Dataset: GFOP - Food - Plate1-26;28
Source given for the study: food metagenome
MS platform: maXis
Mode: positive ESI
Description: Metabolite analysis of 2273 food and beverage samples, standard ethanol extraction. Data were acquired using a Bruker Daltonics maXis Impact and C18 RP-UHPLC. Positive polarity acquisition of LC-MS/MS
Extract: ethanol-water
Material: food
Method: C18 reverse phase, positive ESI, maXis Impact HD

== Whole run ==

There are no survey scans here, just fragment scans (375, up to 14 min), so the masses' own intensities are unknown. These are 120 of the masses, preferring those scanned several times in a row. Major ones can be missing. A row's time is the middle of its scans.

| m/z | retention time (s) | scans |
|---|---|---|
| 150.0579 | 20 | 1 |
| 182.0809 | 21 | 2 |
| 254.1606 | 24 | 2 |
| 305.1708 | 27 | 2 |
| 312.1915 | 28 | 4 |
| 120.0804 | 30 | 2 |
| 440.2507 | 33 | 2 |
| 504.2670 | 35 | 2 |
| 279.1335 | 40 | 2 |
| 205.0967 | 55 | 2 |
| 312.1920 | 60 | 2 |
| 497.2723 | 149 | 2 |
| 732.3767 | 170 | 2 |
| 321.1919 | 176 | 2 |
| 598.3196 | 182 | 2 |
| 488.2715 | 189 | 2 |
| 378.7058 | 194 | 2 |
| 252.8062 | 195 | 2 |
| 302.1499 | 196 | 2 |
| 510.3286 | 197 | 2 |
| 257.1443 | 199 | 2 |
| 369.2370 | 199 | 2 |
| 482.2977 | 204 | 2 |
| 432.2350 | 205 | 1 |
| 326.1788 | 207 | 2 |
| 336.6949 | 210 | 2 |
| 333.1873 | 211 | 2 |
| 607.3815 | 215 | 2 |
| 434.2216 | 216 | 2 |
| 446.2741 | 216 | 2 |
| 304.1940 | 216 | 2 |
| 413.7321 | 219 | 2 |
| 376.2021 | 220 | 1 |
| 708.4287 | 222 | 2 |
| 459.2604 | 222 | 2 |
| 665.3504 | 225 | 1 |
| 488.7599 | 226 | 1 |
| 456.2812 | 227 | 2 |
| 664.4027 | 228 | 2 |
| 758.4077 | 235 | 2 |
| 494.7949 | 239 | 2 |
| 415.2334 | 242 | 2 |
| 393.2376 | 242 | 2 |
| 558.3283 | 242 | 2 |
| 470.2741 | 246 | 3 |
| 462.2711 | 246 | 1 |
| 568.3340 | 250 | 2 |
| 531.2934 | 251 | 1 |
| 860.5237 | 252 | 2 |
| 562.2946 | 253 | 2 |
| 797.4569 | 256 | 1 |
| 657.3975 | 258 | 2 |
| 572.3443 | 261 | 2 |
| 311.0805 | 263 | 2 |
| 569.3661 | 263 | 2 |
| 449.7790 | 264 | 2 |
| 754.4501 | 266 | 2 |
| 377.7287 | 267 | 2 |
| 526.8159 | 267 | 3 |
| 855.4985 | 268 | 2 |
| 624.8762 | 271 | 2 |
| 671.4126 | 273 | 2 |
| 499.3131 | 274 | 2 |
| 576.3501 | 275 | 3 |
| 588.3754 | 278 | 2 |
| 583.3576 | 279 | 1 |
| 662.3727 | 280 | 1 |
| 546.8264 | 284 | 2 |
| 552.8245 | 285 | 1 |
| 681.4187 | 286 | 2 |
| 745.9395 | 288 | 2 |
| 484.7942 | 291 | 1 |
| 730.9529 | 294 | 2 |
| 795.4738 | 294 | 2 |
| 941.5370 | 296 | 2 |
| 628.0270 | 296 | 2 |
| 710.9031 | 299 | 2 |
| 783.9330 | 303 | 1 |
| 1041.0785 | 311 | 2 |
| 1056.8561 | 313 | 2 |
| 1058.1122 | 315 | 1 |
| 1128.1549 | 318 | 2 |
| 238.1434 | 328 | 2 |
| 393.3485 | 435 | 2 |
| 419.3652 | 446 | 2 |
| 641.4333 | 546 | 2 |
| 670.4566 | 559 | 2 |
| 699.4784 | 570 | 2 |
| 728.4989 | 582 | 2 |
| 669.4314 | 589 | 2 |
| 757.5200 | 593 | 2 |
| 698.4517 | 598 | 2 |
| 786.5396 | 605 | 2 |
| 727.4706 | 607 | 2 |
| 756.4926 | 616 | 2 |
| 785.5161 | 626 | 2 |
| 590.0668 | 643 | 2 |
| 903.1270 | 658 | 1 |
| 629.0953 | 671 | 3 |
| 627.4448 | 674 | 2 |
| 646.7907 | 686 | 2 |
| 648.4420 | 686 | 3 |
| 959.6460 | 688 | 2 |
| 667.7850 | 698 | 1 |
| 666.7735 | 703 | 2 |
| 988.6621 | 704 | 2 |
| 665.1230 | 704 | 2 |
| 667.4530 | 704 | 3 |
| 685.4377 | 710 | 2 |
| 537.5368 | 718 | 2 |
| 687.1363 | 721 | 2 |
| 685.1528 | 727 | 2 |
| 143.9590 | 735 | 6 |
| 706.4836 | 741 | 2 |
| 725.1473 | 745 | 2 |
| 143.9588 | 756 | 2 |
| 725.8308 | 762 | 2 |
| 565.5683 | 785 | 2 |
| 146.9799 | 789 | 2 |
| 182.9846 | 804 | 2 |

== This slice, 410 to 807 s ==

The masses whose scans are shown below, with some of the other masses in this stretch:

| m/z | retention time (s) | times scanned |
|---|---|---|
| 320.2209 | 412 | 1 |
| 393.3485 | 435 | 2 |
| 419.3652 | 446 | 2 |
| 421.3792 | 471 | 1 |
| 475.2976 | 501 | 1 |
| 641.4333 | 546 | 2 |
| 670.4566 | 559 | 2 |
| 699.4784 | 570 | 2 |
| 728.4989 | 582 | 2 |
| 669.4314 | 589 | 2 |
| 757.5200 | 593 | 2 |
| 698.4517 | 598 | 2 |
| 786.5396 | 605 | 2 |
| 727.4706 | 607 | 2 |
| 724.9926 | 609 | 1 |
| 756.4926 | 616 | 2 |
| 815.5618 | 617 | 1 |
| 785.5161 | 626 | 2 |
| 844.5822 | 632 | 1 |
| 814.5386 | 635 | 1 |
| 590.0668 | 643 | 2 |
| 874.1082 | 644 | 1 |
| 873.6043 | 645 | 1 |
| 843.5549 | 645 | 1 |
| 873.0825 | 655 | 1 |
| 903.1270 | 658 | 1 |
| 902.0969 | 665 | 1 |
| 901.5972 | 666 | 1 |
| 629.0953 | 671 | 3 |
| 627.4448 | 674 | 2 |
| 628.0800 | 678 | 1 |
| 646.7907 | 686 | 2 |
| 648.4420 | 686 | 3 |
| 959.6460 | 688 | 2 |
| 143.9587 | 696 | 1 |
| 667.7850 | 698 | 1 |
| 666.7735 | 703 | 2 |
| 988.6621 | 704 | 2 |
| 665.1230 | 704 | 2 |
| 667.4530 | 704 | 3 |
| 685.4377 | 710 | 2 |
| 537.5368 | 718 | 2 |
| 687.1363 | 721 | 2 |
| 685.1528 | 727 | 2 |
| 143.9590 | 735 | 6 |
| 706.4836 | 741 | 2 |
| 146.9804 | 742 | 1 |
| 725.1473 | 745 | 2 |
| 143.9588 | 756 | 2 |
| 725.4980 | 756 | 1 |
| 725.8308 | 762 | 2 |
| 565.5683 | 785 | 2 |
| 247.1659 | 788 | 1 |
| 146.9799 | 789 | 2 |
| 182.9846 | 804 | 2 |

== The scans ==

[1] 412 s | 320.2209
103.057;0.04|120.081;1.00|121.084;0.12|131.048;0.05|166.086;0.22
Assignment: C19H29NO3, seen as [M+H]+. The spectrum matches Phe-C10:0, CCCCCCCCCC(=O)NC(Cc1ccccc1)C(=O)O (MSI level 2).
Fragment ions:
- 120.081 C8H10N+ phenylalanine immonium
- 131.048 C9H7O+
- 166.086 C9H12NO2+ (*NC(Cc1ccccc1)C(=O)O)

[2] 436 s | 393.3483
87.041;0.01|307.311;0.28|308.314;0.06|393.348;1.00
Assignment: Tentative composition C24H45N2O2+. Confidence 0.68.
Fragment ions:
- 307.311 C20H39N2+ (C4H6O2 lost)
- 393.348 C24H45N2O2+ precursor

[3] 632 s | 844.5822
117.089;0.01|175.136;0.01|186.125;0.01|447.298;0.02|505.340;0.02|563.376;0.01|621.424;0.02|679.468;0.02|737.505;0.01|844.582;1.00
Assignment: Tentative composition C49H83NO8P+.
Fragment ions:
- 175.136 C12H17N+•
- 447.298 C27H44O3P+
- 505.340 C30H50O4P+
- 621.424 C36H62O6P+
- 737.505 C42H74O8P+
- 844.582 C49H83NO8P+ precursor

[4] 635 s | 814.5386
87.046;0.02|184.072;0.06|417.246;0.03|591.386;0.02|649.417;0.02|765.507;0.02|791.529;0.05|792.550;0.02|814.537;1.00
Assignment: Tentative composition C47H77NO8P+. A better scan would help confirm this.

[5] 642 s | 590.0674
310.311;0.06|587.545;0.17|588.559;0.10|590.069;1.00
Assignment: Likely inorganic or metal-containing ion. A better scan would help confirm this. Confidence 0.71.

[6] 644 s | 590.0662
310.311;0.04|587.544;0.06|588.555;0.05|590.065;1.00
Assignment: Likely inorganic or metal-containing ion. A better scan would help confirm this. Confidence 0.78.

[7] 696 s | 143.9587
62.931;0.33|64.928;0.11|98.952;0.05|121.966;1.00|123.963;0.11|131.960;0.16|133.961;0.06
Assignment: Likely inorganic or metal-containing ion. Confidence 0.80.

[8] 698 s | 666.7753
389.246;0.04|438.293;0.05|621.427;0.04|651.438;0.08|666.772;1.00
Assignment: Likely inorganic or metal-containing ion. A better scan would help confirm this. Confidence 0.67.

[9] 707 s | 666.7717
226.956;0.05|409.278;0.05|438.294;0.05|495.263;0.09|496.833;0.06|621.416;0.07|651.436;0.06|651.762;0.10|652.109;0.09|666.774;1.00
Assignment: Likely inorganic or metal-containing ion. A better scan would help confirm this. Confidence 0.68.

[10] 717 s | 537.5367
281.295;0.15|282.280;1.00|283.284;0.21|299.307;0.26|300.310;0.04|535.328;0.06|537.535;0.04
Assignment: The ion is C34H69N2O2+. A better scan would help confirm this.

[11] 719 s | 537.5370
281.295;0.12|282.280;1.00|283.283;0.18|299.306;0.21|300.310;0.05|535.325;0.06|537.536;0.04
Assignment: [M+H]+ of C34H68N2O2; a weak lead is N-[2-(hexadecanoylamino)ethyl]hexadecanamide, CCCCCCCCCCCCCCCC(=O)NCCNC(=O)CCCCCCCCCCCCCCC or something close to it. Confidence 0.68. Class: Fatty Acyls.
Fragment ions:
- 281.295 C18H37N2+
- 282.280 C18H36NO+
- 299.306 C18H39N2O+
- 537.536 C34H69N2O2+ precursor

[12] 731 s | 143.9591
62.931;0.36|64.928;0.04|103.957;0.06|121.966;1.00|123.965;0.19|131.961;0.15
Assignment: Likely inorganic or metal-containing ion. Confidence 0.80.

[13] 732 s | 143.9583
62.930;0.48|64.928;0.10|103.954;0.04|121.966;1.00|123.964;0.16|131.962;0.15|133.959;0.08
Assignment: Likely inorganic or metal-containing ion. Confidence 0.80.

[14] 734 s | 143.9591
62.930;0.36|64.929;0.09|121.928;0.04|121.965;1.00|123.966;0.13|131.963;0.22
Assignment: Likely inorganic or metal-containing ion. Confidence 0.80.

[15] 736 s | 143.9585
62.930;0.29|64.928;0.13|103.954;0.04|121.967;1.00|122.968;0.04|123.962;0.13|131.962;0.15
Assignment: Likely inorganic or metal-containing ion. Confidence 0.80.

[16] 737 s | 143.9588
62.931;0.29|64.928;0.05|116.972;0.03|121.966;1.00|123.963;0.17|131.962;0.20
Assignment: Likely inorganic or metal-containing ion. Confidence 0.80.

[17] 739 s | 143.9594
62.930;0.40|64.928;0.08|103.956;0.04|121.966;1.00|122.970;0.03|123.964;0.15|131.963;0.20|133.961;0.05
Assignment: Likely inorganic or metal-containing ion. Confidence 0.80.

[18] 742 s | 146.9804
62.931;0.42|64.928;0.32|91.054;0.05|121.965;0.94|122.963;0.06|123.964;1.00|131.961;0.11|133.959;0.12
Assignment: Likely inorganic or metal-containing ion. Confidence 0.80.

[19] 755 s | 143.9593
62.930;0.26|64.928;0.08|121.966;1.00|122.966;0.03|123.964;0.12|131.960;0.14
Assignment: Likely inorganic or metal-containing ion. Confidence 0.80.

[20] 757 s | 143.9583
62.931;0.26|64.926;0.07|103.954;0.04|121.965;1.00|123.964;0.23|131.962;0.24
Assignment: Likely inorganic or metal-containing ion. Confidence 0.80.

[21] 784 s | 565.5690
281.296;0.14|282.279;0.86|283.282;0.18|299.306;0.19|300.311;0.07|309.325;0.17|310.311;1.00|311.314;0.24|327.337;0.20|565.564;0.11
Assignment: [M+H]+ of C36H72N2O2; a weak lead is N-[2-(hexadecanoylamino)ethyl]octadecanamide, CCCCCCCCCCCCCCCCCC(=O)NCCNC(=O)CCCCCCCCCCCCCCC or something close to it. Confidence 0.64. Class: Fatty Acyls.
Fragment ions:
- 281.296 C18H37N2+
- 282.279 C18H36NO+
- 299.306 C18H39N2O+
- 309.325 C20H41N2+
- 310.311 C20H40NO+
- 327.337 C20H43N2O+
- 565.564 C36H73N2O2+ precursor

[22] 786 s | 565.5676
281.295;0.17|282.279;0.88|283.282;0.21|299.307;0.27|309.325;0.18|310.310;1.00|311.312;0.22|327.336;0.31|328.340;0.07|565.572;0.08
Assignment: [M+H]+ of C36H72N2O2; a weak lead is N-[2-(hexadecanoylamino)ethyl]octadecanamide, CCCCCCCCCCCCCCCCCC(=O)NCCNC(=O)CCCCCCCCCCCCCCC or something close to it. Confidence 0.64.
Fragment ions:
- 281.295 C18H37N2+
- 282.279 C18H36NO+
- 299.307 C18H39N2O+
- 309.325 C20H41N2+
- 310.310 C20H40NO+
- 327.336 C20H43N2O+

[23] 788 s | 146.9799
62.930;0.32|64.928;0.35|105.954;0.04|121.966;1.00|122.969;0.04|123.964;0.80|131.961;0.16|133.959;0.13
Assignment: Likely inorganic or metal-containing ion. Confidence 0.80.

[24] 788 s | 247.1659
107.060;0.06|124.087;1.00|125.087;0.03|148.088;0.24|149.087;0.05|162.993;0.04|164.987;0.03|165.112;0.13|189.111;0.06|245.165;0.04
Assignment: Tentative composition C12H19N6+. A better scan would help confirm this. Confidence 0.88.
Fragment ions:
- 107.060 C6H7N2+
- 124.087 C6H10N3+
- 165.112 C8H13N4+ (C4H6N2 lost)

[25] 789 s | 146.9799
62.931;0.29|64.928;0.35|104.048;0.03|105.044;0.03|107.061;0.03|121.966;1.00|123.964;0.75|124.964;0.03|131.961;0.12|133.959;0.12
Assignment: Likely inorganic or metal-containing ion. Confidence 0.80.

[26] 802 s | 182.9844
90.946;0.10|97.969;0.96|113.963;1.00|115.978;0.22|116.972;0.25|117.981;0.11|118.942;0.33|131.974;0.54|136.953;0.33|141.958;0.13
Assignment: Likely inorganic or metal-containing ion. Confidence 0.80.

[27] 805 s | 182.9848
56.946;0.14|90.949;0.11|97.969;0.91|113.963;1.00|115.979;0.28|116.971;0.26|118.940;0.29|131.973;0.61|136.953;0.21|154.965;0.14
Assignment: Likely inorganic or metal-containing ion. Confidence 0.80.

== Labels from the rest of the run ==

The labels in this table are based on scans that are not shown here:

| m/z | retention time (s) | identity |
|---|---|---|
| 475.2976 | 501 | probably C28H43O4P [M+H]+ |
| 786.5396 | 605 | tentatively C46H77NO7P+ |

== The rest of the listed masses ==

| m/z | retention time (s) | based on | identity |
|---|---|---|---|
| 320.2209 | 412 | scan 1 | putatively Phe-C10:0, C19H29NO3 [M+H]+ |
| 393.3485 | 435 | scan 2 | tentatively C24H45N2O2+ |
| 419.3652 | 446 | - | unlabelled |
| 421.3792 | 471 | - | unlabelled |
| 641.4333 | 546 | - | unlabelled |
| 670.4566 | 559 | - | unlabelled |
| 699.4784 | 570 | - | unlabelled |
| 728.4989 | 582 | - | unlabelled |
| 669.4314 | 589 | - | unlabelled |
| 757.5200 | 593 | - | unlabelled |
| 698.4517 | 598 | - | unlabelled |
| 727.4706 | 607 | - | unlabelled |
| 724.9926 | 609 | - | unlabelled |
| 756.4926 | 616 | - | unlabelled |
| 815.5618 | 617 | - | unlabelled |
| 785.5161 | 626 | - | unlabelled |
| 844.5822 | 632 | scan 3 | tentatively C49H83NO8P+ |
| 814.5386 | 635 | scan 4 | tentatively C47H77NO8P+ |
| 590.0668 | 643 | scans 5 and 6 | probably an inorganic or metal-containing ion |
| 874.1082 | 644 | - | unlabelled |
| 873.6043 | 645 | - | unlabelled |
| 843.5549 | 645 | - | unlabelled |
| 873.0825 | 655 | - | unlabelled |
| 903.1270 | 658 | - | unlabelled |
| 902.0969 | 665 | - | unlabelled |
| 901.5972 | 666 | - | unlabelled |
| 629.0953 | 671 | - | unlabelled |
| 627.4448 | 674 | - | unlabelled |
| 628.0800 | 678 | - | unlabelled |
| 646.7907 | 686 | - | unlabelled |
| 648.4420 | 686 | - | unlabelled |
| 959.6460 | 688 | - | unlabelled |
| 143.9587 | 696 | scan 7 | probably an inorganic or metal-containing ion |
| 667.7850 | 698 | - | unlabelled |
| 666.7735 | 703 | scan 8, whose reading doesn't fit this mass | unlabelled |
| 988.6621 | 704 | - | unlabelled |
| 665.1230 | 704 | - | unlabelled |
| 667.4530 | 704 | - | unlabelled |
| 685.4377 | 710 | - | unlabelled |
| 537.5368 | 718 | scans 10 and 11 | tentatively N-[2-(hexadecanoylamino)ethyl]hexadecanamide or an isomer, C34H68N2O2 [M+H]+, usually a lab contaminant |
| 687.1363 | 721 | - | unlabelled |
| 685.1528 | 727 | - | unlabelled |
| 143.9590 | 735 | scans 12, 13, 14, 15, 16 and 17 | probably an inorganic or metal-containing ion |
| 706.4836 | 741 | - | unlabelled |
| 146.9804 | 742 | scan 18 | probably an inorganic or metal-containing ion |
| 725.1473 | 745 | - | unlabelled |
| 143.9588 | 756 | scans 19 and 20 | probably an inorganic or metal-containing ion |
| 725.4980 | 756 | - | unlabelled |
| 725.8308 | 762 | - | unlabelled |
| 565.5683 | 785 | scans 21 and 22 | tentatively N-[2-(hexadecanoylamino)ethyl]octadecanamide or an isomer, C36H72N2O2 [M+H]+, usually a lab contaminant |
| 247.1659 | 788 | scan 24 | tentatively C12H19N6+ |
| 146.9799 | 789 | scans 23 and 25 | probably an inorganic or metal-containing ion |
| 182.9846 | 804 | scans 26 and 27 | probably an inorganic or metal-containing ion |